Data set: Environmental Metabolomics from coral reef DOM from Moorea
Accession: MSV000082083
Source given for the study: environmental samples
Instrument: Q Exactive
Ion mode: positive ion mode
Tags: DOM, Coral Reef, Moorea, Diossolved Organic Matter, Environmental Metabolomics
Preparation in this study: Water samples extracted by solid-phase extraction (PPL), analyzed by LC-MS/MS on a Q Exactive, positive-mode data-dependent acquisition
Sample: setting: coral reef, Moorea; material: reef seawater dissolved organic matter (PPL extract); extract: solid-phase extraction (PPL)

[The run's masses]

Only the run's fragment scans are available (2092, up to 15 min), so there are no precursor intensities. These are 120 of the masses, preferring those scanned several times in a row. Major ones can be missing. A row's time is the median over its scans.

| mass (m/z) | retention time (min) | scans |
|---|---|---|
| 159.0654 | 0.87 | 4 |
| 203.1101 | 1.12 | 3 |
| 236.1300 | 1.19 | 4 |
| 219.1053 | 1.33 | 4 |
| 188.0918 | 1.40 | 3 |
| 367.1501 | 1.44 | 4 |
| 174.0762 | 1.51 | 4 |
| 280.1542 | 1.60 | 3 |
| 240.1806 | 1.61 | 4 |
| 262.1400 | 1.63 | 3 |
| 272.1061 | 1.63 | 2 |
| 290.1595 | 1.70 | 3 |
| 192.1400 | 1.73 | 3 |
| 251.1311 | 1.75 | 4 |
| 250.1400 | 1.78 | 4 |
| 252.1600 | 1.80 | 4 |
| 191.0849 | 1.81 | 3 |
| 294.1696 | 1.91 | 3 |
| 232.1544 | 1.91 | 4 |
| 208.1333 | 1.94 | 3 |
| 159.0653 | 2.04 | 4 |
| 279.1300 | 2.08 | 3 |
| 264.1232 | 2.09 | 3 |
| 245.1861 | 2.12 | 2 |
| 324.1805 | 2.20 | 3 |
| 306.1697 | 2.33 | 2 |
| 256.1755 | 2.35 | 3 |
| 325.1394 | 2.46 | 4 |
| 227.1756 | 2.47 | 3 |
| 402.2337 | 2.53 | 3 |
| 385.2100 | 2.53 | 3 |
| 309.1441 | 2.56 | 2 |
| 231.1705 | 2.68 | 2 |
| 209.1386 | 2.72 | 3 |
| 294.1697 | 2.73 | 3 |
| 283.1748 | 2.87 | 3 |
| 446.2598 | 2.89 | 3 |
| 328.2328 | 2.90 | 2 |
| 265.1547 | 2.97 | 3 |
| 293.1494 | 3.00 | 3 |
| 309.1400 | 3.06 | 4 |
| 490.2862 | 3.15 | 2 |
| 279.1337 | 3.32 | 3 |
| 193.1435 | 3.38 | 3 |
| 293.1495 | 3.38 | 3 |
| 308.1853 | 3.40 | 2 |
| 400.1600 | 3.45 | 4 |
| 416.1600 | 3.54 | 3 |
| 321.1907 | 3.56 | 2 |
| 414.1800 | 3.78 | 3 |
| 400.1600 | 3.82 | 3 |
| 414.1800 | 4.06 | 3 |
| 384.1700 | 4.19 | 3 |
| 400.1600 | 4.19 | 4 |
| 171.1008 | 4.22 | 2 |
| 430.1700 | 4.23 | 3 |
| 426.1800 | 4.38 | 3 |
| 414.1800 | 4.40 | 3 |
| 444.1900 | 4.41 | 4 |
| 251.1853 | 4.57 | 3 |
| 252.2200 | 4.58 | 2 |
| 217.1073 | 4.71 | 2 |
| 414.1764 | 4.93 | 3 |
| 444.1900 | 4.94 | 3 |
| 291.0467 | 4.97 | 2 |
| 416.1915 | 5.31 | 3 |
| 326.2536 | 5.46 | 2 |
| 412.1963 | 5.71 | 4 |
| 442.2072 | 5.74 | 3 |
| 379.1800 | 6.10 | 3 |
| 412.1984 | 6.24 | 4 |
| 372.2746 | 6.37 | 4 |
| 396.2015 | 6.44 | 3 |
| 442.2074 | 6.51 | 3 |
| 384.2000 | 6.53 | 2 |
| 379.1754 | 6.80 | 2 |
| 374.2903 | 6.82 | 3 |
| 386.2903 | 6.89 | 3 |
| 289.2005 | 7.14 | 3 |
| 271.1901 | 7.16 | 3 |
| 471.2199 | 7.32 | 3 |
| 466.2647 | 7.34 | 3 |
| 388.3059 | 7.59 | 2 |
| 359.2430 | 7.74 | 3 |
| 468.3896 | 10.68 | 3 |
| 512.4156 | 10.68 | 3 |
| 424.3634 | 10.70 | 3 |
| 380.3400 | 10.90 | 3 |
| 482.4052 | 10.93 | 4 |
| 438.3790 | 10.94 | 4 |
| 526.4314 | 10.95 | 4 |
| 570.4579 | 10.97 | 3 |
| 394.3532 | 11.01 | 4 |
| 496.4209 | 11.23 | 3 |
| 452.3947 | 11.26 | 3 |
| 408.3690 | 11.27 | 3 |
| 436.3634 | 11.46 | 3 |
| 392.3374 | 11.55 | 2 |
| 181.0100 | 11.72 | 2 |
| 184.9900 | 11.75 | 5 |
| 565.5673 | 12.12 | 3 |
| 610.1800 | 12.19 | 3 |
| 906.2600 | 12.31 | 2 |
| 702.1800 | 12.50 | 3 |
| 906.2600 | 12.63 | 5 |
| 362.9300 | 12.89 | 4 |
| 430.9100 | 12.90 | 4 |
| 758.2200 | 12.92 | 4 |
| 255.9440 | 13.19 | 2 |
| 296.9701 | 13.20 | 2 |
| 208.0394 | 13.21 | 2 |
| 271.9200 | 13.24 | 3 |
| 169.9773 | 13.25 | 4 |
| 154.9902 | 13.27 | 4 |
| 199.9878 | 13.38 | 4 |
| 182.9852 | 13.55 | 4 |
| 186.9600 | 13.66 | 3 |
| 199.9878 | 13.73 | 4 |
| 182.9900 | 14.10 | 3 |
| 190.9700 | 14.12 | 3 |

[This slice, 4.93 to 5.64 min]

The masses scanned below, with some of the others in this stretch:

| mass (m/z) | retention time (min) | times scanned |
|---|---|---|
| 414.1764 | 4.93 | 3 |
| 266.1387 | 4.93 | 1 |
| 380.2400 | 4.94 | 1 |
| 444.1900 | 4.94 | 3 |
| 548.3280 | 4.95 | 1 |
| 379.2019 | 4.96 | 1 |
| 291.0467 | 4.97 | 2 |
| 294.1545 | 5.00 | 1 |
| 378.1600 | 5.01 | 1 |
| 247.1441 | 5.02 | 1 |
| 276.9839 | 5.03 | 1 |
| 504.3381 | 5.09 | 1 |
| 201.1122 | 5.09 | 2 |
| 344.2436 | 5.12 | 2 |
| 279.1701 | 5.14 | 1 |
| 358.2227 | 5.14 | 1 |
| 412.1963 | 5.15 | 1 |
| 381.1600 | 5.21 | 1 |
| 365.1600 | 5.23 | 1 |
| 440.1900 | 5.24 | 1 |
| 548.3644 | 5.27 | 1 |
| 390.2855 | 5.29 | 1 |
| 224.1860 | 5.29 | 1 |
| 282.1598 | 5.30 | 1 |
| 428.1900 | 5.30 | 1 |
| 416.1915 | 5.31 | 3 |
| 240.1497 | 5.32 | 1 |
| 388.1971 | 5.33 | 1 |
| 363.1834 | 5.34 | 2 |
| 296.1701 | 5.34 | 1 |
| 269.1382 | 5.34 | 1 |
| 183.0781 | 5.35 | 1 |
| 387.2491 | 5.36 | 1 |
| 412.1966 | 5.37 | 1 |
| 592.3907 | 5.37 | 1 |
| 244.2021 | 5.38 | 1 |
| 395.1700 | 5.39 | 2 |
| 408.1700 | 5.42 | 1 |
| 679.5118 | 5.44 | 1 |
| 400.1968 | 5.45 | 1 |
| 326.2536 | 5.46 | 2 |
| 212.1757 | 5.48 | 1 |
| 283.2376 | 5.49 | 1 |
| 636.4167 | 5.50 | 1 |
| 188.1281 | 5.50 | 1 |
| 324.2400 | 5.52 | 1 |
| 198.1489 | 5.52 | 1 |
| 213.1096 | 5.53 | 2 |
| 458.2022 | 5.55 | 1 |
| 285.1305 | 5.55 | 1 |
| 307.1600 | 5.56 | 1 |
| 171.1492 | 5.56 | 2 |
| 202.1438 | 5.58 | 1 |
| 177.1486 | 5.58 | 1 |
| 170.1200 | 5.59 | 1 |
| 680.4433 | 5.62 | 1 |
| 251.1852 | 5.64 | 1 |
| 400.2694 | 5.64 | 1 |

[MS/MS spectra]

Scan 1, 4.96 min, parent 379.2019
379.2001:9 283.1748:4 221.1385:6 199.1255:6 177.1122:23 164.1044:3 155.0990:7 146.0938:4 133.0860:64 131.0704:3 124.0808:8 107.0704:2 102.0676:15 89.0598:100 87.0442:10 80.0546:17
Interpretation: Best ion formula, uncertain: C23H27N2O3+. Confidence 0.62.
Fragment ions:
87.0442 C4H7O2+
379.2001 C23H27N2O3+ (precursor)

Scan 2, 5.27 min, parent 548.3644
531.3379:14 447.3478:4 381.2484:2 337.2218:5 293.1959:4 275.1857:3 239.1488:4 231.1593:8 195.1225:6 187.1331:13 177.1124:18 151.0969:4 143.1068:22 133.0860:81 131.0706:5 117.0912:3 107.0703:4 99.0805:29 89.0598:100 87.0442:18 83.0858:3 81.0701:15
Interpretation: Ion C24H54NO12+, likely [M+NH4]+ of C24H50O12; structure open. Confidence 0.99. Class: Organooxygen compounds.
Fragment ions:
81.0701 C6H9+
87.0442 C4H7O2+
89.0598 C4H9O2+
99.0805 C6H11O+
107.0703 C4H11O3+
131.0706 C6H11O3+
133.0860 C6H13O3+
143.1068 C8H15O2+
151.0969 C6H15O4+
177.1124 C8H17O4+
187.1331 C10H19O3+
195.1225 C8H19O5+
231.1593 C12H23O4+
531.3379 C24H51O12+

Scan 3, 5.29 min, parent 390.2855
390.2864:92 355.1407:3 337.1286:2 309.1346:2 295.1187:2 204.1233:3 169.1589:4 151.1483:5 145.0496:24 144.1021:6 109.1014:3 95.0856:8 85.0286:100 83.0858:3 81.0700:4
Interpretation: Fragments are those of a acylcarnitine. Mass fits CAR 13:0;O2, C20H39NO6, as [M+H]+.
Fragment ions:
81.0700 C6H9+
85.0286 C4H5O2+
95.0856 C7H11+
144.1021 C7H14NO2+
145.0496 C6H9O4+
151.1483 C11H19+
390.2864 C20H40NO6+ (precursor)

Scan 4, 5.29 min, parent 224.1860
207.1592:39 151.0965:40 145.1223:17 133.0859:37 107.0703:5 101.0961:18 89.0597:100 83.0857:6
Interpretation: [M+NH4]+ of C10H22O4: Triethylene glycol monobutyl ether, CCCCOCCOCCOCCO. Confidence 0.96. Class: Organooxygen compounds.
Ranked candidates for C10H22O4 [M+NH4]+:
Triethylene glycol monobutyl ether, CCCCOCCOCCOCCO: 0.96
not listed: 0.04
Fragment ions:
83.0857 C6H11+
89.0597 C4H9O2+ (*CCOCCO)
101.0961 C6H13O+ (*CCOCCCC)
107.0703 C4H11O3+ (*OCCOCCO)
145.1223 C8H17O2+ (*CCOCCOCCCC)
151.0965 C6H15O4+ (*OCCOCCOCCO)
207.1592 C10H23O4+

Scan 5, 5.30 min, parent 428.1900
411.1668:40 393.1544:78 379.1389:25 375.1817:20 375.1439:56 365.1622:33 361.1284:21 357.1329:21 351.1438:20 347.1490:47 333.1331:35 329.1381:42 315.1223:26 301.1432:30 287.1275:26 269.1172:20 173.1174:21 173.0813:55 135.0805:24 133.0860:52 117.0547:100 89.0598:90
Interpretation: Ion C20H30NO9+, likely [M+NH4]+ of C20H26O9; structure open. Confidence 0.96.
Fragment ions:
89.0598 C4H9O2+
117.0547 C5H9O3+
133.0860 C6H13O3+
135.0805 C9H11O+
173.0813 C8H13O4+
173.1174 C9H17O3+
269.1172 C17H17O3+
287.1275 C17H19O4+
301.1432 C18H21O4+
315.1223 C18H19O5+
329.1381 C19H21O5+
333.1331 C18H21O6+
347.1490 C19H23O6+
351.1438 C18H23O7+
357.1329 C20H21O6+
361.1284 C19H21O7+
375.1439 C20H23O7+
379.1389 C19H23O8+
393.1544 C20H25O8+

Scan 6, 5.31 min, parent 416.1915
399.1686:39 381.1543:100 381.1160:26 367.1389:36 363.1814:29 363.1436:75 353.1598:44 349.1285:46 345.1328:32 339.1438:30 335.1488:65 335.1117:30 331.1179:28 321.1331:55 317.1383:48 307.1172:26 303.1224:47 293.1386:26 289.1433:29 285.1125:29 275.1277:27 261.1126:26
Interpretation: Ion C19H30NO9+, likely [M+NH4]+ of C19H26O9; structure open. Confidence 0.96.
Fragment ions:
275.1277 C16H19O4+
285.1125 C17H17O4+
289.1433 C17H21O4+
293.1386 C16H21O5+
303.1224 C17H19O5+
307.1172 C16H19O6+
317.1383 C18H21O5+
321.1331 C17H21O6+
331.1179 C18H19O6+
335.1117 C17H19O7+
335.1488 C18H23O6+
339.1438 C17H23O7+
345.1328 C19H21O6+
349.1285 C18H21O7+
353.1598 C18H25O7+
363.1436 C19H23O7+
367.1389 C18H23O8+
381.1543 C19H25O8+

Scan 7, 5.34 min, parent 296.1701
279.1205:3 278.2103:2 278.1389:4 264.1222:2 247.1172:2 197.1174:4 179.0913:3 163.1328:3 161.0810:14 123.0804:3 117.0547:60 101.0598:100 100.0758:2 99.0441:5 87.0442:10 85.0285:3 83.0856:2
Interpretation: Ion C12H26NO7+, likely [M+NH4]+ of C12H22O7; structure open. Confidence 0.91.
Fragment ions:
87.0442 C4H7O2+
99.0441 C5H7O2+
101.0598 C5H9O2+
117.0547 C5H9O3+
161.0810 C7H13O4+

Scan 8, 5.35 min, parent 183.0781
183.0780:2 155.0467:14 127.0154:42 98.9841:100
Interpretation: [M+H]+ of C6H15O4P: Triethyl phosphate, CCOP(=O)(OCC)OCC. Confidence 0.98.
Ranked candidates for C6H15O4P [M+H]+:
Triethyl phosphate, CCOP(=O)(OCC)OCC: 0.98
not listed: 0.02
Fragment ions:
98.9841 H4O4P+
127.0154 C2H8O4P+
155.0467 C4H12O4P+
183.0780 C6H16O4P+ (precursor)

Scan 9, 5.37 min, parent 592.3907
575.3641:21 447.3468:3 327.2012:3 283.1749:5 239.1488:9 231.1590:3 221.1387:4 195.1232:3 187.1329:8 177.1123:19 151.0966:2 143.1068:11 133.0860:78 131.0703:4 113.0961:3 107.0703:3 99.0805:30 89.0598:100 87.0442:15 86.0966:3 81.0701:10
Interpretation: Ion C26H58NO13+, likely [M+NH4]+ of C26H54O13; structure open. Confidence 0.99.
Fragment ions:
81.0701 C6H9+
87.0442 C4H7O2+
89.0598 C4H9O2+
99.0805 C6H11O+
131.0703 C6H11O3+
133.0860 C6H13O3+
143.1068 C8H15O2+
177.1123 C8H17O4+
187.1329 C10H19O3+
239.1488 C10H23O6+
283.1749 C12H27O7+
575.3641 C26H55O13+

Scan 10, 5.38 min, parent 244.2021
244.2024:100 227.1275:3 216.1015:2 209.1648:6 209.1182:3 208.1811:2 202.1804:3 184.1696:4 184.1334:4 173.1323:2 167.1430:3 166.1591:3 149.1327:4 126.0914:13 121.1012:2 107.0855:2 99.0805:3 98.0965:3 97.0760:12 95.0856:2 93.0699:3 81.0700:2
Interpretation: Ion C12H26N3O2+, likely [M+H]+ of C12H25N3O2; structure open. Confidence 0.82.
Ranked candidates for C12H25N3O2 [M+H]+:
11-(diaminomethylideneamino)undecanoic acid, NC(N)=NCCCCCCCCCCC(=O)O: 0.11
not listed: 0.89
Fragment ions:
81.0700 C6H9+
93.0699 C7H9+
95.0856 C7H11+
97.0760 C5H9N2+
98.0965 C6H12N+
107.0855 C8H11+
121.1012 C9H13+
126.0914 C7H12NO+
149.1327 C11H17+
166.1591 C11H20N+
167.1430 C11H19O+
184.1334 C10H18NO2+
184.1696 C11H22NO+
202.1804 C11H24NO2+
208.1811 C12H22N3+
209.1648 C12H21N2O+
244.2024 C12H26N3O2+ (precursor)

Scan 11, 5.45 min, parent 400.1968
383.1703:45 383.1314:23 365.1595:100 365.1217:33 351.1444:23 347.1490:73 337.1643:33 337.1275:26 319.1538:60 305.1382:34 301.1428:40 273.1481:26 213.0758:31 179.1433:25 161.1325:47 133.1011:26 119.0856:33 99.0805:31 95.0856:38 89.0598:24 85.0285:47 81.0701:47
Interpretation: Ion C19H30NO8+, likely [M+NH4]+ of C19H26O8; structure open. Confidence 0.97.
Fragment ions:
81.0701 C6H9+
85.0285 C4H5O2+
89.0598 C4H9O2+
95.0856 C7H11+
99.0805 C6H11O+
119.0856 C9H11+
133.1011 C10H13+
161.1325 C12H17+
179.1433 C12H19O+
213.0758 C10H13O5+
273.1481 C17H21O3+
301.1428 C18H21O4+
305.1382 C17H21O5+
319.1538 C18H23O5+
337.1275 C17H21O7+
337.1643 C18H25O6+
347.1490 C19H23O6+
351.1444 C18H23O7+
365.1595 C19H25O7+
383.1703 C19H27O8+

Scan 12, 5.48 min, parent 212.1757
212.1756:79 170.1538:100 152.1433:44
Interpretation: Ion C11H22N3O+, likely [M+H]+ of C11H21N3O; structure open. Confidence 0.82.
Fragment ions:
152.1433 C10H18N+
170.1538 C10H20NO+
212.1756 C11H22N3O+ (precursor)

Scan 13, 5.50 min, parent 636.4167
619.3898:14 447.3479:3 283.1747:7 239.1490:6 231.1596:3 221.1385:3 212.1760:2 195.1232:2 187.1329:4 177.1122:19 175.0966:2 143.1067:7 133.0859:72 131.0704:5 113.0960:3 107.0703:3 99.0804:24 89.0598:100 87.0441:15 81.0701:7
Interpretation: Ion C28H62NO14+, likely [M+NH4]+ of C28H58O14; structure open. Confidence 0.99.
Fragment ions:
81.0701 C6H9+
87.0441 C4H7O2+
89.0598 C4H9O2+
99.0804 C6H11O+
131.0704 C6H11O3+
133.0859 C6H13O3+
143.1067 C8H15O2+
177.1122 C8H17O4+
187.1329 C10H19O3+
239.1490 C10H23O6+
283.1747 C12H27O7+
619.3898 C28H59O14+

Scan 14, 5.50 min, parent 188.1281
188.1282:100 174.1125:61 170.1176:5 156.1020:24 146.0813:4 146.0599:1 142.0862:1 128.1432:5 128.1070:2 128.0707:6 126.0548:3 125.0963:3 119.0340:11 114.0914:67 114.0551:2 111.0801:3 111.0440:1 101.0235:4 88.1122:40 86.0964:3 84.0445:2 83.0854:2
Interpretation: Ion C9H18NO3+, likely [M+H]+ of C9H17NO3; structure open. Confidence 0.92.
Ranked candidates for C9H17NO3 [M+H]+:
methyl 3-(3-methylbutylamino)-3-oxopropanoate, COC(=O)CC(=O)NCCC(C)C: 0.11
not listed: 0.89
Fragment ions:
86.0964 C5H12N+
88.1122 C5H14N+
101.0235 C4H5O3+
111.0801 C7H11O+
114.0914 C6H12NO+
125.0963 C8H13O+
126.0548 C6H8NO2+
128.0707 C6H10NO2+
146.0813 C6H12NO3+
156.1020 C8H14NO2+
170.1176 C9H16NO2+
174.1125 C8H16NO3+
188.1282 C9H18NO3+ (precursor)

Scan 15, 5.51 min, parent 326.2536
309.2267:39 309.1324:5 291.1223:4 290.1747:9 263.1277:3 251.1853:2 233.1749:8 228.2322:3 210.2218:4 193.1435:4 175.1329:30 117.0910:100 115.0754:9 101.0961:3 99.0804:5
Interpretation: Ion C15H36NO6+, likely [M+NH4]+ of C15H32O6; structure open. Confidence 0.99. Class: Organooxygen compounds.
Fragment ions:
99.0804 C6H11O+
115.0754 C6H11O2+
117.0910 C6H13O2+
175.1329 C9H19O3+
193.1435 C9H21O4+
233.1749 C12H25O4+
309.2267 C15H33O6+

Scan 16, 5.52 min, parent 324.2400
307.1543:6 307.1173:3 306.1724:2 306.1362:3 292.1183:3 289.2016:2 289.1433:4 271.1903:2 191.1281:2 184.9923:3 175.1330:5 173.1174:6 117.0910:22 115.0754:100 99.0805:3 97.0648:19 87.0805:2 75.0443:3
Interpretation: Low-mass fragments fit 117.0910 C6H13O2+, 115.0754 C6H11O2+, 97.0648 C6H9O+. Formula: undetermined. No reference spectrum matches.

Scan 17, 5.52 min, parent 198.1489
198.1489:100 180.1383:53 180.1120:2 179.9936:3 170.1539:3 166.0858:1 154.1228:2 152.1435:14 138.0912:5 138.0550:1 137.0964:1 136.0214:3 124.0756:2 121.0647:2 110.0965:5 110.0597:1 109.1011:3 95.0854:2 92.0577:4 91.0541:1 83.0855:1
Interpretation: Ion formula C11H20NO2+; adduct and structure open. Confidence 1.00.
Fragment ions:
95.0854 C7H11+
109.1011 C8H13+
110.0965 C7H12N+
121.0647 C8H9O+
124.0756 C7H10NO+
138.0912 C8H12NO+
152.1435 C10H18N+
170.1539 C10H20NO+
180.1383 C11H18NO+
198.1489 C11H20NO2+ (precursor)

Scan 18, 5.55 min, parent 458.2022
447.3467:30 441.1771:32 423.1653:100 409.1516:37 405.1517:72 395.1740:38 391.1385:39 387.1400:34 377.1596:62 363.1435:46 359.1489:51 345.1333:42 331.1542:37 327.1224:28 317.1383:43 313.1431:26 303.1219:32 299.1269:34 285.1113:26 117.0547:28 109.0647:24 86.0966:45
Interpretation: Ion formula C21H32NO10+; adduct and structure open. Confidence 1.00.
Fragment ions:
109.0647 C7H9O+
117.0547 C5H9O3+
299.1269 C18H19O4+
313.1431 C19H21O4+
317.1383 C18H21O5+
327.1224 C19H19O5+
331.1542 C19H23O5+
345.1333 C19H21O6+
359.1489 C20H23O6+
363.1435 C19H23O7+
377.1596 C20H25O7+
391.1385 C20H23O8+
423.1653 C21H27O9+

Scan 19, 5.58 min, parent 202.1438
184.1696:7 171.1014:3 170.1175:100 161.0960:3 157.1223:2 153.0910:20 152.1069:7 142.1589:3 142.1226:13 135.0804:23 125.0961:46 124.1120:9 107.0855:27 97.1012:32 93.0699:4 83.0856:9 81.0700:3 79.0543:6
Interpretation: Ion formula C10H20NO3+; adduct and structure open. Confidence 1.00. Class: Fatty Acyls.
Fragment ions:
79.0543 C6H7+
83.0856 C6H11+
93.0699 C7H9+
97.1012 C7H13+
107.0855 C8H11+
124.1120 C8H14N+
125.0961 C8H13O+
135.0804 C9H11O+
142.1226 C8H16NO+
152.1069 C9H14NO+
153.0910 C9H13O2+
170.1175 C9H16NO2+

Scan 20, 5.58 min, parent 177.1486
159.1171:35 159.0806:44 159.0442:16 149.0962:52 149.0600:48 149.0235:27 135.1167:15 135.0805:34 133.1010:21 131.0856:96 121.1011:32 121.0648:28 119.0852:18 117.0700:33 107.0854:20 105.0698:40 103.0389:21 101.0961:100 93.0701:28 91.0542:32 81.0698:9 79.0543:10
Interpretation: Ion C9H21O3+, likely [M+H]+ of C9H20O3; structure open.

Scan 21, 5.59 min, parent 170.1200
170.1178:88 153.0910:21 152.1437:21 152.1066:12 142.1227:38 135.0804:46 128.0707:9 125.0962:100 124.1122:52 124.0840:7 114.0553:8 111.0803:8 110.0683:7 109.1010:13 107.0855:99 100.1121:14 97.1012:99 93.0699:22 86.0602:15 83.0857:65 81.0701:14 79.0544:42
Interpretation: Ion C9H16NO2+, likely [M+H]+ of C9H15NO2; structure open. Confidence 0.81.
Fragment ions:
79.0544 C6H7+
81.0701 C6H9+
83.0857 C6H11+
86.0602 C4H8NO+
93.0699 C7H9+
97.1012 C7H13+
100.1121 C6H14N+
107.0855 C8H11+
109.1010 C8H13+
111.0803 C7H11O+
114.0553 C5H8NO2+
124.1122 C8H14N+
125.0962 C8H13O+
128.0707 C6H10NO2+
135.0804 C9H11O+
142.1227 C8H16NO+
152.1066 C9H14NO+
153.0910 C9H13O2+
170.1178 C9H16NO2+ (precursor)

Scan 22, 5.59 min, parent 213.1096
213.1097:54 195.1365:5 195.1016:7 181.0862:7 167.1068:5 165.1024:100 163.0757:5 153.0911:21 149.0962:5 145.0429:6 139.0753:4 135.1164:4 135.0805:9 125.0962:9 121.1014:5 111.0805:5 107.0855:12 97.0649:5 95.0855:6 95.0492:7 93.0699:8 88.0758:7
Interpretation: Ion formula C9H18NaO4+; adduct and structure open. This ion alone may not settle the call.

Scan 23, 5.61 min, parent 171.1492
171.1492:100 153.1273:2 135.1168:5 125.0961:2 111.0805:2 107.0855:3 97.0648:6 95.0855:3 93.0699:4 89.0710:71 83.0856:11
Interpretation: Ion C9H19N2O+, likely [M+H]+ of C9H18N2O; structure open. Confidence 0.89.
Ranked candidates for C9H18N2O [M+H]+:
3-Cyclohexyl-1,1-dimethylurea, CN(C)C(=O)NC1CCCCC1: 0.14
1-Cyclohexyl-3-ethylurea, CCNC(=O)NC1CCCCC1: 0.05
not listed: 0.81
Fragment ions:
83.0856 C6H11+
89.0710 C3H9N2O+
93.0699 C7H9+
95.0855 C7H11+
97.0648 C6H9O+
107.0855 C8H11+
171.1492 C9H19N2O+ (precursor)

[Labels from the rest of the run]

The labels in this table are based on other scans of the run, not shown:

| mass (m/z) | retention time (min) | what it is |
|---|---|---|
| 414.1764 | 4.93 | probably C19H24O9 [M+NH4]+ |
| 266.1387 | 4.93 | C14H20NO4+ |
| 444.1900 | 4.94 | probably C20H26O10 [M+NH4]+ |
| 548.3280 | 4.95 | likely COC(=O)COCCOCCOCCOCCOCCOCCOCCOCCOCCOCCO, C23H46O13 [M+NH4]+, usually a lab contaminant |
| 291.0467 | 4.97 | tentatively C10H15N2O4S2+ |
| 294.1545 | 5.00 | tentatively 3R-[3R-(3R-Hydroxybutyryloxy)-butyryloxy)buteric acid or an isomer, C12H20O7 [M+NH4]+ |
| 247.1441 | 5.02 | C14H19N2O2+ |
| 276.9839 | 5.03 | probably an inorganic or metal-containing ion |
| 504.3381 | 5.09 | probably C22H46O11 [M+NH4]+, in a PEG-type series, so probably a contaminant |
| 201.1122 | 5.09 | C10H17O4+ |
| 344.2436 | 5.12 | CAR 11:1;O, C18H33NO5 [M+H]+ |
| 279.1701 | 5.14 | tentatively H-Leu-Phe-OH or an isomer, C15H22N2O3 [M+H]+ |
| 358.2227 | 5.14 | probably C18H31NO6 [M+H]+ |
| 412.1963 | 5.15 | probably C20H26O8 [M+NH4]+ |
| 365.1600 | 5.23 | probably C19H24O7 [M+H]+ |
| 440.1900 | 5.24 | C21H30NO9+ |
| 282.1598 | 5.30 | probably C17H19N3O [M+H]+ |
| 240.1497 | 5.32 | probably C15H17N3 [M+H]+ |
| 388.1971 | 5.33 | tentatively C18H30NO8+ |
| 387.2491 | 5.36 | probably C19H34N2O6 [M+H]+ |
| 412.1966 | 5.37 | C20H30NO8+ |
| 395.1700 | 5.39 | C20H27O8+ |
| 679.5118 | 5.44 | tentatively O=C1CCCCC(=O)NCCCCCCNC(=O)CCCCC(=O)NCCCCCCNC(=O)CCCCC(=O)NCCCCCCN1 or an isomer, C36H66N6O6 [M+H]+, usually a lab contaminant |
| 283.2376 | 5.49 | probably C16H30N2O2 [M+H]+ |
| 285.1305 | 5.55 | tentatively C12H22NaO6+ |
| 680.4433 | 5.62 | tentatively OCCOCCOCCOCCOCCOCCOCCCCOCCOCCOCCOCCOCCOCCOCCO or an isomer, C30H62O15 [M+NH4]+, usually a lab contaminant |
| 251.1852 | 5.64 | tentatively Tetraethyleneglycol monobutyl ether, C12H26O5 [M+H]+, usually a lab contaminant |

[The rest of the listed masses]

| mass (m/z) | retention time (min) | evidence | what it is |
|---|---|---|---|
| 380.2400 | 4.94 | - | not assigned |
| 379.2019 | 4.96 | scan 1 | tentatively C23H27N2O3+ |
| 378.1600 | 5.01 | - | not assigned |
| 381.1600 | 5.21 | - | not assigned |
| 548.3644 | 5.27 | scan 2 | probably C24H50O12 [M+NH4]+, in a PEG-type series, so probably a contaminant |
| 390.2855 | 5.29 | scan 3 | CAR 13:0;O2, C20H39NO6 [M+H]+ |
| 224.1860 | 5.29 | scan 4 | Triethylene glycol monobutyl ether, C10H22O4 [M+NH4]+, usually a lab contaminant |
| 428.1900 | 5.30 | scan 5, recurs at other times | probably C20H26O9 [M+NH4]+ (perhaps background, or a peak's tail) |
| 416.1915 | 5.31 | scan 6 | probably C19H26O9 [M+NH4]+ |
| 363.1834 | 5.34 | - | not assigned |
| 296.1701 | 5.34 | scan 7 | probably C12H22O7 [M+NH4]+ |
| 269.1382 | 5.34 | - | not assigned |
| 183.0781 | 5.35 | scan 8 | Triethyl phosphate, C6H15O4P [M+H]+, usually a lab contaminant |
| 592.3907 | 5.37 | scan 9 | probably C26H54O13 [M+NH4]+, in a PEG-type series, so probably a contaminant |
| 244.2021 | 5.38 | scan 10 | probably C12H25N3O2 [M+H]+ |
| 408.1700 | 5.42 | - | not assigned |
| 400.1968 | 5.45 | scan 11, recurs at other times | probably C19H26O8 [M+NH4]+ (perhaps background, or a peak's tail) |
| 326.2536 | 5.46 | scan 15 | probably C15H32O6 [M+NH4]+ |
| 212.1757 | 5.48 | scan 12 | probably C11H21N3O [M+H]+ |
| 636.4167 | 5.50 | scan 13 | probably C28H58O14 [M+NH4]+, in a PEG-type series, so probably a contaminant |
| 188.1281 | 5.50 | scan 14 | probably C9H17NO3 [M+H]+ |
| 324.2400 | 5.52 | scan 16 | not assigned |
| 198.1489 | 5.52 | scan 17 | C11H20NO2+ |
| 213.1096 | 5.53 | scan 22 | probably C9H18NaO4+ |
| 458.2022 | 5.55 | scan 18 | C21H32NO10+ |
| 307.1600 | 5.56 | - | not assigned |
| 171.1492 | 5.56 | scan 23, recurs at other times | probably C9H18N2O [M+H]+ (perhaps background, or a peak's tail) |
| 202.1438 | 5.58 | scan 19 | C10H20NO3+ |
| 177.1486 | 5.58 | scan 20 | probably C9H20O3 [M+H]+ |
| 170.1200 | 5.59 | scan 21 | probably C9H15NO2 [M+H]+ |
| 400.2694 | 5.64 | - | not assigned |